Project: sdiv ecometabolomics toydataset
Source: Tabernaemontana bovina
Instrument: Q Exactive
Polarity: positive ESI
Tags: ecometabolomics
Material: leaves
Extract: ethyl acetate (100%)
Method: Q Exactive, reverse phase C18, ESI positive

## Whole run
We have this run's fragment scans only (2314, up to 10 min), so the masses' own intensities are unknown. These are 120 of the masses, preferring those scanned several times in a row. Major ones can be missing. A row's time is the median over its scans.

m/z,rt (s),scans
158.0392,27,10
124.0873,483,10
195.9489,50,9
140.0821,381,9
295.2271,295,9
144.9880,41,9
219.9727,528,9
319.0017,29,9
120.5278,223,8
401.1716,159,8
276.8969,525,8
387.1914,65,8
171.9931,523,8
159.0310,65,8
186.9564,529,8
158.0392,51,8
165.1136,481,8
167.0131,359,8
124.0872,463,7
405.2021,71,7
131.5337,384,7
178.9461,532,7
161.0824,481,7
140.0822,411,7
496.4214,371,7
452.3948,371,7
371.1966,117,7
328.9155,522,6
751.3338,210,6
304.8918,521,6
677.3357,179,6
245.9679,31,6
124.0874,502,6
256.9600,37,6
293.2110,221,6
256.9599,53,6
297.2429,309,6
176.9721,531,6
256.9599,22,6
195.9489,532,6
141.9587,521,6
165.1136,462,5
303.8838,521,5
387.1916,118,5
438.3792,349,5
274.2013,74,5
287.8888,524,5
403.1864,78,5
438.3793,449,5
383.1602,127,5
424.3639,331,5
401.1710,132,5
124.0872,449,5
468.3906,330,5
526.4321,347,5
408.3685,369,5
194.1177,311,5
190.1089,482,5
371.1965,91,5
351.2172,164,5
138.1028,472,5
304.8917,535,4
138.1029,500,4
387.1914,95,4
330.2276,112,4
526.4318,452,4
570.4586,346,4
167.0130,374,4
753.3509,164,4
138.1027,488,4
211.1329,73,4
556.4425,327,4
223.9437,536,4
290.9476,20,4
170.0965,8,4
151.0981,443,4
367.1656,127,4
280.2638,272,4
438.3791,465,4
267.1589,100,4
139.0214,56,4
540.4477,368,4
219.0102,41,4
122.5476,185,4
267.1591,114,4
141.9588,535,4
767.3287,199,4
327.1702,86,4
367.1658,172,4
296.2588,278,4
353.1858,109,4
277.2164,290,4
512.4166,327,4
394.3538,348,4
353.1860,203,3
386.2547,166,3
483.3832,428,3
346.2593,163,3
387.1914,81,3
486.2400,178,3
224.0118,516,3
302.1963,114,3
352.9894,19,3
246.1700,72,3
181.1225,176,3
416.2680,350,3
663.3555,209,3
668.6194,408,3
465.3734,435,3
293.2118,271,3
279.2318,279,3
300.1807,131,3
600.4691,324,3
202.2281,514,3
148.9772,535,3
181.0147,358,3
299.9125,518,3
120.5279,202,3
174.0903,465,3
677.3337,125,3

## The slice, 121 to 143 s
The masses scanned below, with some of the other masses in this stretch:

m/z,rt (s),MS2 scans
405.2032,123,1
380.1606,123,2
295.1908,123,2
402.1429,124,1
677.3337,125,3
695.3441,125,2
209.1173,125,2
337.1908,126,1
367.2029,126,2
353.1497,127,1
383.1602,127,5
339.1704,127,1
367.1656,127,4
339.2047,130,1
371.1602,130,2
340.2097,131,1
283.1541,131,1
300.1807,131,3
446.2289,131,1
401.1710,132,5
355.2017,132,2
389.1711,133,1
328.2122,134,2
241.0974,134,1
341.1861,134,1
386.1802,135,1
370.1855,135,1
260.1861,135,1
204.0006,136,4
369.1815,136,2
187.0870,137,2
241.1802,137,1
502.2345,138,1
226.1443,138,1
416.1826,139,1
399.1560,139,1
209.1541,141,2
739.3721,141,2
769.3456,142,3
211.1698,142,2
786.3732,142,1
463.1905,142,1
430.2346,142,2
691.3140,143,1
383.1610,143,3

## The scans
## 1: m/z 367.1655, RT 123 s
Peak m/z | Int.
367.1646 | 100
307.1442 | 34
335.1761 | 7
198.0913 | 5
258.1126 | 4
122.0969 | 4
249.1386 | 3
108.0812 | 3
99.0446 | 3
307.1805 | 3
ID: Assigned product ions: 307.1442 C19H19N2O2+, 198.0913 C13H12NO+. Ion C21H23N2O4+, likely [M+H]+ of C21H22N2O4; structure open. (p = 0.77)

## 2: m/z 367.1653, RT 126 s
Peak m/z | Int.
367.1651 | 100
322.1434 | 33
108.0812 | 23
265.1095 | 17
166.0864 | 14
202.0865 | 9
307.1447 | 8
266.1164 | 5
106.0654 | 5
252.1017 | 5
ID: Fragment formulas: 322.1434 C20H20NO3+, 307.1447 C19H19N2O2+, 202.0865 C12H12NO2+, 166.0864 C9H12NO2+, 108.0812 C7H10N+, 106.0654 C7H8N+. Composition C21H23N2O4+; not identified further. (p = 1.00)

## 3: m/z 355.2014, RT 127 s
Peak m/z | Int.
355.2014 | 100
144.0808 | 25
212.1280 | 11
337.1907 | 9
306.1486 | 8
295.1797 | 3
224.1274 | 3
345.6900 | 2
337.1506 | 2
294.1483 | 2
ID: Composition C21H27N2O3+; not identified further. A better scan would help confirm this. (p = 0.96)

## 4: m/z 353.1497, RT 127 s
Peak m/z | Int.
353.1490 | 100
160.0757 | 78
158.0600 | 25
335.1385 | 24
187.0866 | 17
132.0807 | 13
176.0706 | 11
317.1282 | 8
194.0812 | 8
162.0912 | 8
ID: Fragment formulas: 160.0757 C10H10NO+, 158.0600 C10H8NO+. Composition C20H21N2O4+; not identified further. (p = 1.00)

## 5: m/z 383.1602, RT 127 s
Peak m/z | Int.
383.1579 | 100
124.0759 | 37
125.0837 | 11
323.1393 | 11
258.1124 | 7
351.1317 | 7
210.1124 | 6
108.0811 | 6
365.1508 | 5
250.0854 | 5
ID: Ranked ion formulas (unconfirmed): C13H27N4O7S+, score 0.11. Precursor loses H2O to 365.1508, C2H4O2 to 323.1393. By mass alone: 108.0811 C7H10N+.

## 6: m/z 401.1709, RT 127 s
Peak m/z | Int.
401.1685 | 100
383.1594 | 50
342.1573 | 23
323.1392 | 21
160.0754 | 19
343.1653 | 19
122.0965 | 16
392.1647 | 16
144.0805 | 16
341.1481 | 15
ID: By mass alone: 144.0805 C10H10N+, 122.0965 C8H12N+.

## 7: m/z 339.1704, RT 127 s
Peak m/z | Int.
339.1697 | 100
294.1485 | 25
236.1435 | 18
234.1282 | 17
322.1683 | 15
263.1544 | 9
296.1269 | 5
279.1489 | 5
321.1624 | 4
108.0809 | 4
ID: Assigned ions: 294.1485 C19H20NO2+, 236.1435 C17H18N+. Composition C20H23N2O3+; not identified further. (p = 0.99)

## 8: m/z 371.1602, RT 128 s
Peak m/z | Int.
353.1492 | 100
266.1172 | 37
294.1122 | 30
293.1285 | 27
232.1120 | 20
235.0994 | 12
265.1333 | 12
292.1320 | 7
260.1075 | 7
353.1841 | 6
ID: Fragment formulas: 353.1492 C20H21N2O4+, 266.1172 C17H16NO2+. Ion C20H23N2O5+, likely [M+H]+ of C20H22N2O5; structure open. (p = 0.97)

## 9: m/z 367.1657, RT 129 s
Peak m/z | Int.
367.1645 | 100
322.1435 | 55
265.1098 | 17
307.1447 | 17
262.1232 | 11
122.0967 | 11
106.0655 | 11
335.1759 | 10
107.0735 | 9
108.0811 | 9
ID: Assigned product ions: 322.1435 C20H20NO3+, 307.1447 C19H19N2O2+. Composition C21H23N2O4+; not identified further. (p = 0.99)

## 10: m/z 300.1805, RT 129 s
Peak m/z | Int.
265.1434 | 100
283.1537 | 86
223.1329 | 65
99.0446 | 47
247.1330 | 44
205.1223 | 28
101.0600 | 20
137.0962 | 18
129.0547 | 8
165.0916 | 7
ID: Assigned ions: 283.1537 C15H23O5+, 265.1434 C15H21O4+, 223.1329 C13H19O3+, 99.0446 C5H7O2+. Ion C15H26NO5+, likely [M+NH4]+ of C15H22O5; structure open. (p = 0.99).
Ranked candidates for C15H22O5 [M+NH4]+:
  0.13 2,5,8,11,14-Pentadecanepentone, CC(=O)CCC(=O)CCC(=O)CCC(=O)CCC(C)=O
  0.87 other

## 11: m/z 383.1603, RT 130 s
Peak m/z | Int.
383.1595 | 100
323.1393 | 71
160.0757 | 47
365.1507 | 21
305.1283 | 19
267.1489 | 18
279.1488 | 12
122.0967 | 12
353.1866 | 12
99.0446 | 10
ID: Fragments: 365.1507 C21H21N2O4+, 323.1393 C19H19N2O3+, 160.0757 C10H10NO+. Composition C21H23N2O5+; not identified further. (p = 1.00)

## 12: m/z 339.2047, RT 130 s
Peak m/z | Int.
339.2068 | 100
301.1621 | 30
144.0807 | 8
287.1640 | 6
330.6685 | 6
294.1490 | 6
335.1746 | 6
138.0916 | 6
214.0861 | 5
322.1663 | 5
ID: By mass alone: 144.0807 C10H10N+.

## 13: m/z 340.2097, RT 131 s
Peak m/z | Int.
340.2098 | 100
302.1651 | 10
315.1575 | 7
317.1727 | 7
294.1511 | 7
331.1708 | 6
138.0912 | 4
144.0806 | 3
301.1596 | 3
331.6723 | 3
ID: By mass alone: 144.0806 C10H10N+.

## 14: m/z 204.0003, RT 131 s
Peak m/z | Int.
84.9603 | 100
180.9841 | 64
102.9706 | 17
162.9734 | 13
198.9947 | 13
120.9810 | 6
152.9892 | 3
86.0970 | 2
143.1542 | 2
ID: Likely inorganic or metal-containing ion. (p = 0.80)

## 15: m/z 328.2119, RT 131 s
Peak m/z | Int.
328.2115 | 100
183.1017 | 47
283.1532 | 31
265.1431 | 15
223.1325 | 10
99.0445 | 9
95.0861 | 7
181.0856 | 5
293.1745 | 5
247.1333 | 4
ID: Fragment formulas: 265.1431 C15H21O4+, 223.1325 C13H19O3+, 183.1017 C10H15O3+. Tentative composition C17H30NO5+. (p = 0.51)

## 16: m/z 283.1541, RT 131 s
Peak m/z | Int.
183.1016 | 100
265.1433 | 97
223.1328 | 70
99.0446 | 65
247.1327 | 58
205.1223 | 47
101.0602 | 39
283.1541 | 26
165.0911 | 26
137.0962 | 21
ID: Appears at about the same time as scan 10, and the two masses fit one molecule, C15H22O5, as [M+NH4]+ there and [M+H]+ here. That would make the ion C15H23O5+.

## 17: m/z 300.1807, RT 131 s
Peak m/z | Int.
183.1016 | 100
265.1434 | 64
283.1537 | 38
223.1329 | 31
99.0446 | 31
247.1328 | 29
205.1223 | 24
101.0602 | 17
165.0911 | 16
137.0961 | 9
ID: Assigned product ions: 283.1537 C15H23O5+, 265.1434 C15H21O4+, 247.1328 C15H19O3+, 223.1329 C13H19O3+, 183.1016 C10H15O3+, 99.0446 C5H7O2+. Ion C15H26NO5+, likely [M+NH4]+ of C15H22O5; structure open. (p = 0.97).
Ranked candidates for C15H22O5 [M+NH4]+:
  0.13 2,5,8,11,14-Pentadecanepentone, CC(=O)CCC(=O)CCC(=O)CCC(=O)CCC(C)=O
  0.87 other

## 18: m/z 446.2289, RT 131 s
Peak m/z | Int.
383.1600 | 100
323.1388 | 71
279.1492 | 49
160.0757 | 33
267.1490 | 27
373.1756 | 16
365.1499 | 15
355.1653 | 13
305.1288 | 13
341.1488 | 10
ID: Ranked ion formulas (unconfirmed): C23H32N3O6+, score 0.42. Precursor loses C3H9NO2 to 355.1653.

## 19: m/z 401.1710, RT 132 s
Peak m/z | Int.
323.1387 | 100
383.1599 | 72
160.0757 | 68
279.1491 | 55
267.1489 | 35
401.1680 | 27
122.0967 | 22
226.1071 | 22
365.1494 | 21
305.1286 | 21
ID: Fragments: 383.1599 C21H23N2O5+, 323.1387 C19H19N2O3+, 279.1491 C18H19N2O+, 160.0757 C10H10NO+. Ion C21H25N2O6+, likely [M+H]+ of C21H24N2O6; structure open. (p = 0.99)

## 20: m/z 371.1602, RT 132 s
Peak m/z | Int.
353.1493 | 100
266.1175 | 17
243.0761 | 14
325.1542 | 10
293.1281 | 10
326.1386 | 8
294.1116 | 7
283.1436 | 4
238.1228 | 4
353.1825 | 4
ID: Fragments: 353.1493 C20H21N2O4+, 325.1542 C19H21N2O3+, 266.1175 C17H16NO2+, 243.0761 C13H11N2O3+. Composition C20H23N2O5+; not identified further. (p = 0.99)

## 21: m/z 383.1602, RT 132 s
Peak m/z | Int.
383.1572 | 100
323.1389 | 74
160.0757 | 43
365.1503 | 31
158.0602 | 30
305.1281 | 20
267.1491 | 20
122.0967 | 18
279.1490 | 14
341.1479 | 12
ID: Comes out with scan 19, and together they fit one molecule, C21H24N2O6, as [M+H]+ there and [M+H-H2O]+ here. Without that clue: Precursor loses H2O to 365.1503, C2H4O2 to 323.1389. By mass alone: 122.0967 C8H12N+.

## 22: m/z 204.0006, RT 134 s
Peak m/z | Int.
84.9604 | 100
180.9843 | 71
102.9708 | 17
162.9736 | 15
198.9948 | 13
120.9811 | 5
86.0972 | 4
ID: Likely inorganic or metal-containing ion. (p = 0.80)

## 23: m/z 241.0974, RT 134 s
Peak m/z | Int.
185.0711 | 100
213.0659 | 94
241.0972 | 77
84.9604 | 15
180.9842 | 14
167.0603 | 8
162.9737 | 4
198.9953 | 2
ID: Fragment formulas: 213.0659 C12H9N2O2+, 185.0711 C11H9N2O+, 167.0603 C11H7N2+. [M+H]+ of C14H12N2O2; best candidate, uncertain: CCOC(=O)c1cc2c(cn1)[nH]c1ccccc12. (p = 0.63).
Ranked candidates for C14H12N2O2 [M+H]+:
  0.63 CCOC(=O)c1cc2c(cn1)[nH]c1ccccc12
  0.19 1-Ethoxycarbonyl-beta-carboline, CCOC(=O)c1nccc2c1[nH]c1ccccc12
  0.18 other

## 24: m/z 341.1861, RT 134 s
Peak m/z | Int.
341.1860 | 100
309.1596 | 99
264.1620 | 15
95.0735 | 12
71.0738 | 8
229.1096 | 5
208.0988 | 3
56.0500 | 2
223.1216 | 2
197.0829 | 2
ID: Composition C20H25N2O3+; not identified further. (p = 1.00) Class: Indoles and derivatives.

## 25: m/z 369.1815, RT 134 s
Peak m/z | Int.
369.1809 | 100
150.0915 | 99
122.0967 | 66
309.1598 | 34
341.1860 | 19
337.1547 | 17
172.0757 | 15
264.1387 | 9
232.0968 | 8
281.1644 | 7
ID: Assigned ions: 150.0915 C9H12NO+, 122.0967 C8H12N+. Ion C21H25N2O4+, likely [M+H]+ of C21H24N2O4; structure open. (p = 0.91).
Ranked candidates for C21H24N2O4 [M+H]+:
  0.08 CCC1CC2CC3(C(=O)OC)c4[nH]c5ccc(OC)cc5c4CN(C2=O)C13
  0.03 aspidophylline A, CC=C1CN(C=O)C2CC1C(C(=O)OC)C13CCOC21Nc1ccccc13
  0.89 other

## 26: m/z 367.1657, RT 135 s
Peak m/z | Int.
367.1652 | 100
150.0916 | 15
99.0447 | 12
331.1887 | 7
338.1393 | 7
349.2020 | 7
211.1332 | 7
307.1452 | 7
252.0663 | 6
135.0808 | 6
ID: Peaks explained: 338.1393 C20H20NO4+, 307.1452 C19H19N2O2+, 252.0663 C15H10NO3+, 150.0916 C9H12NO+, 135.0808 C9H11O+, 99.0447 C5H7O2+. Tentative composition C21H23N2O4+. (p = 0.59)

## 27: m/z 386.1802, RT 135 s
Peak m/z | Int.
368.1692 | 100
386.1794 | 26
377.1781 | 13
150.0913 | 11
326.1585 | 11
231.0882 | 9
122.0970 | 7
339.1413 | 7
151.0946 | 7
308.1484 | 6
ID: Composition C21H25N2O5+; not identified further. The selected precursor is its M+1 isotope peak.

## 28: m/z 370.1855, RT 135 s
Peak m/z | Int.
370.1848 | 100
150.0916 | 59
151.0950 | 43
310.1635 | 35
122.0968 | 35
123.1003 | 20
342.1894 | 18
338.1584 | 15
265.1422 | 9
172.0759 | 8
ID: Composition C21H25N2O4+; not identified further. The selected precursor is its M+1 isotope peak.

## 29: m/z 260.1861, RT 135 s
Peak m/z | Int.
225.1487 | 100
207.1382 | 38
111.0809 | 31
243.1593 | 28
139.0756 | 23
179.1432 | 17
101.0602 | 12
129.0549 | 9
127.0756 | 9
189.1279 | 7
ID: Fragments: 225.1487 C13H21O3+, 207.1382 C13H19O2+, 111.0809 C7H11O+. Composition C13H26NO4+; not identified further. (p = 1.00)

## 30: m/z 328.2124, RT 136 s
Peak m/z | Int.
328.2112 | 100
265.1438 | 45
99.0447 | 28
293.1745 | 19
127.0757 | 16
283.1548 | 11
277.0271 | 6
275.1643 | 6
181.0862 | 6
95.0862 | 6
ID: Peaks explained: 293.1745 C17H25O4+, 283.1548 C15H23O5+, 275.1643 C17H23O3+, 265.1438 C15H21O4+, 127.0757 C7H11O2+, 99.0447 C5H7O2+. Tentative composition C17H30NO5+. (p = 0.83)

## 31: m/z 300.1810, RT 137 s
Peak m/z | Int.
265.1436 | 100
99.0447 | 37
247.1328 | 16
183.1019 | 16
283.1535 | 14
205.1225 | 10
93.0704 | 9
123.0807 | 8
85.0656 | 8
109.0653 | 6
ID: Fragment formulas: 283.1535 C15H23O5+, 265.1436 C15H21O4+, 247.1328 C15H19O3+, 205.1225 C13H17O2+, 183.1019 C10H15O3+, 99.0447 C5H7O2+. Ion C15H26NO5+, likely [M+NH4]+ of C15H22O5; structure open. (p = 0.98).
Ranked candidates for C15H22O5 [M+NH4]+:
  0.07 4,4-bis(2-oxopropyl)nonane-2,5,8-trione, CC(=O)CCC(=O)C(CC(C)=O)(CC(C)=O)CC(C)=O
  0.07 2,5,8,11,14-Pentadecanepentone, CC(=O)CCC(=O)CCC(=O)CCC(=O)CCC(C)=O
  0.86 other

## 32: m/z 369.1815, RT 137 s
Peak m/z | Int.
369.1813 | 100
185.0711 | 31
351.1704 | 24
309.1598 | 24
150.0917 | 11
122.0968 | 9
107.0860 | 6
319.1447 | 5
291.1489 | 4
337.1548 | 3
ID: Fragments: 351.1704 C21H23N2O3+, 309.1598 C19H21N2O2+, 185.0711 C11H9N2O+, 150.0917 C9H12NO+. Ion C21H25N2O4+, likely [M+H]+ of C21H24N2O4; structure open. (p = 0.91)

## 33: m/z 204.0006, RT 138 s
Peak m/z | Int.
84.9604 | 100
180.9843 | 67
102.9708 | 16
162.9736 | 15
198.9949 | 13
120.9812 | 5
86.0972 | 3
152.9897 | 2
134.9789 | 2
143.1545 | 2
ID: Likely inorganic or metal-containing ion. (p = 0.80)

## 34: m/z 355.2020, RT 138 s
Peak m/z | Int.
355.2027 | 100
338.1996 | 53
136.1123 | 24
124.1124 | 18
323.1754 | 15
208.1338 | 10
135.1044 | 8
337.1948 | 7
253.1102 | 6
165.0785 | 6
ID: Fragments: 323.1754 C20H23N2O2+, 208.1338 C12H18NO2+, 136.1123 C9H14N+, 124.1124 C8H14N+. Composition C21H27N2O3+; not identified further. (p = 1.00)

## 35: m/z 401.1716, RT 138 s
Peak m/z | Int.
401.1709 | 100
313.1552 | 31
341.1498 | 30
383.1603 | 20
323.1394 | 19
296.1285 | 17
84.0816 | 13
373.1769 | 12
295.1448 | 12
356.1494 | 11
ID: Assigned ions: 383.1603 C21H23N2O5+, 341.1498 C19H21N2O4+, 323.1394 C19H19N2O3+, 313.1552 C18H21N2O3+, 296.1285 C18H18NO3+, 84.0816 C5H10N+. Ion C21H25N2O6+, likely [M+H]+ of C21H24N2O6; structure open. (p = 0.92)

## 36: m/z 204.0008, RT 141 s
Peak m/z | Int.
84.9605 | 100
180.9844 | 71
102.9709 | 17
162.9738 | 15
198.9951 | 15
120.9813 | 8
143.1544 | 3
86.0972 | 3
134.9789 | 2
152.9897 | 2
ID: Likely inorganic or metal-containing ion. (p = 0.80)

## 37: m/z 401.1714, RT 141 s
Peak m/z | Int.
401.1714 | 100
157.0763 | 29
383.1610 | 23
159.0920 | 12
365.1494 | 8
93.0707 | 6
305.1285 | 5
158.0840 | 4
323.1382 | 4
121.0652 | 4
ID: Assigned ions: 383.1610 C21H23N2O5+, 157.0763 C10H9N2+. Ion C21H25N2O6+, likely [M+H]+ of C21H24N2O6; structure open. (p = 0.78)

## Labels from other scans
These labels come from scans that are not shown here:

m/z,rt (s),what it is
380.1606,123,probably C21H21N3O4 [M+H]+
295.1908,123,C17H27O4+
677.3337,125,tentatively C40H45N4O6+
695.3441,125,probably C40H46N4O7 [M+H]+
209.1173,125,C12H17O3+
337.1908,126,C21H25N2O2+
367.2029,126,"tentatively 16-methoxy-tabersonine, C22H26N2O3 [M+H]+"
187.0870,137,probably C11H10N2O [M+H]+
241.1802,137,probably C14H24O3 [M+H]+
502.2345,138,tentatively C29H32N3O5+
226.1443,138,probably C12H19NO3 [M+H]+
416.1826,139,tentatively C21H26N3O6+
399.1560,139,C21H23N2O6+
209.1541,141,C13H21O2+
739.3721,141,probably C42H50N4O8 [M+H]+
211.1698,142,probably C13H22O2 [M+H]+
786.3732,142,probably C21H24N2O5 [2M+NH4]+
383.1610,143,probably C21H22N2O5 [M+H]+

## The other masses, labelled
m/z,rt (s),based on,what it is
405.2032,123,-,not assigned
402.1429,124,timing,probably [M+Na]+ of the molecule that gives 380.1606 (C21H21N3O4)
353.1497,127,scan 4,C20H21N2O4+
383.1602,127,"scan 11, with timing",probably [M+H-H2O]+ of the molecule that gives 401.1710 (C21H24N2O6)
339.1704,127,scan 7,C20H23N2O3+
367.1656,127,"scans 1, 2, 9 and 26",probably C21H22N2O4 [M+H]+
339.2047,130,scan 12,not assigned
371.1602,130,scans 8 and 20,probably C20H22N2O5 [M+H]+
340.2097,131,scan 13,not assigned
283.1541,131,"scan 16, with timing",probably [M+H]+ of the molecule that gives 300.1807 (C15H22O5)
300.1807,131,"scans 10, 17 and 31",probably C15H22O5 [M+NH4]+
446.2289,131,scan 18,not assigned
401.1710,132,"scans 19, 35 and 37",probably C21H24N2O6 [M+H]+
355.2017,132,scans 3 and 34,probably C21H27N2O3+
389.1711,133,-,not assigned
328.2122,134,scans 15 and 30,tentatively C17H30NO5+
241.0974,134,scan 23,"tentatively CCOC(=O)c1cc2c(cn1)[nH]c1ccccc12, C14H12N2O2 [M+H]+"
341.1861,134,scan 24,C20H25N2O3+
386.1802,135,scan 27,perhaps an isotope peak of C21H25N2O5+
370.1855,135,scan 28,perhaps an isotope peak of C21H25N2O4+
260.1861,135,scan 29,C13H26NO4+
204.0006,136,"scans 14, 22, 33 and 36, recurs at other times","probably an inorganic or metal-containing ion (perhaps background, or a peak's tail)"
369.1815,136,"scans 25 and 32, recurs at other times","probably C21H24N2O4 [M+H]+ (perhaps background, or a peak's tail)"
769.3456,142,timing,probably [2M+H]+ of the molecule that gives 786.3732 (C21H24N2O5)
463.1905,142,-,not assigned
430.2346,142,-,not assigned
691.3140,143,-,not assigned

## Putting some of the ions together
- At 123 s, 2 masses probably come from one molecule, C21H21N3O4: 380.1606 [M+H]+ and 402.1429 [M+Na]+.
- At 131 s, 2 masses probably come from one molecule, C15H22O5: 300.1807 [M+NH4]+ and 283.1541 [M+H]+.
- At 132 s, 2 masses probably come from one molecule, C21H24N2O6: 401.1710 [M+H]+ and 383.1602 [M+H-H2O]+.
- At 142 s, 2 masses probably come from one molecule, C21H24N2O5: 786.3732 [2M+NH4]+ and 769.3456 [2M+H]+.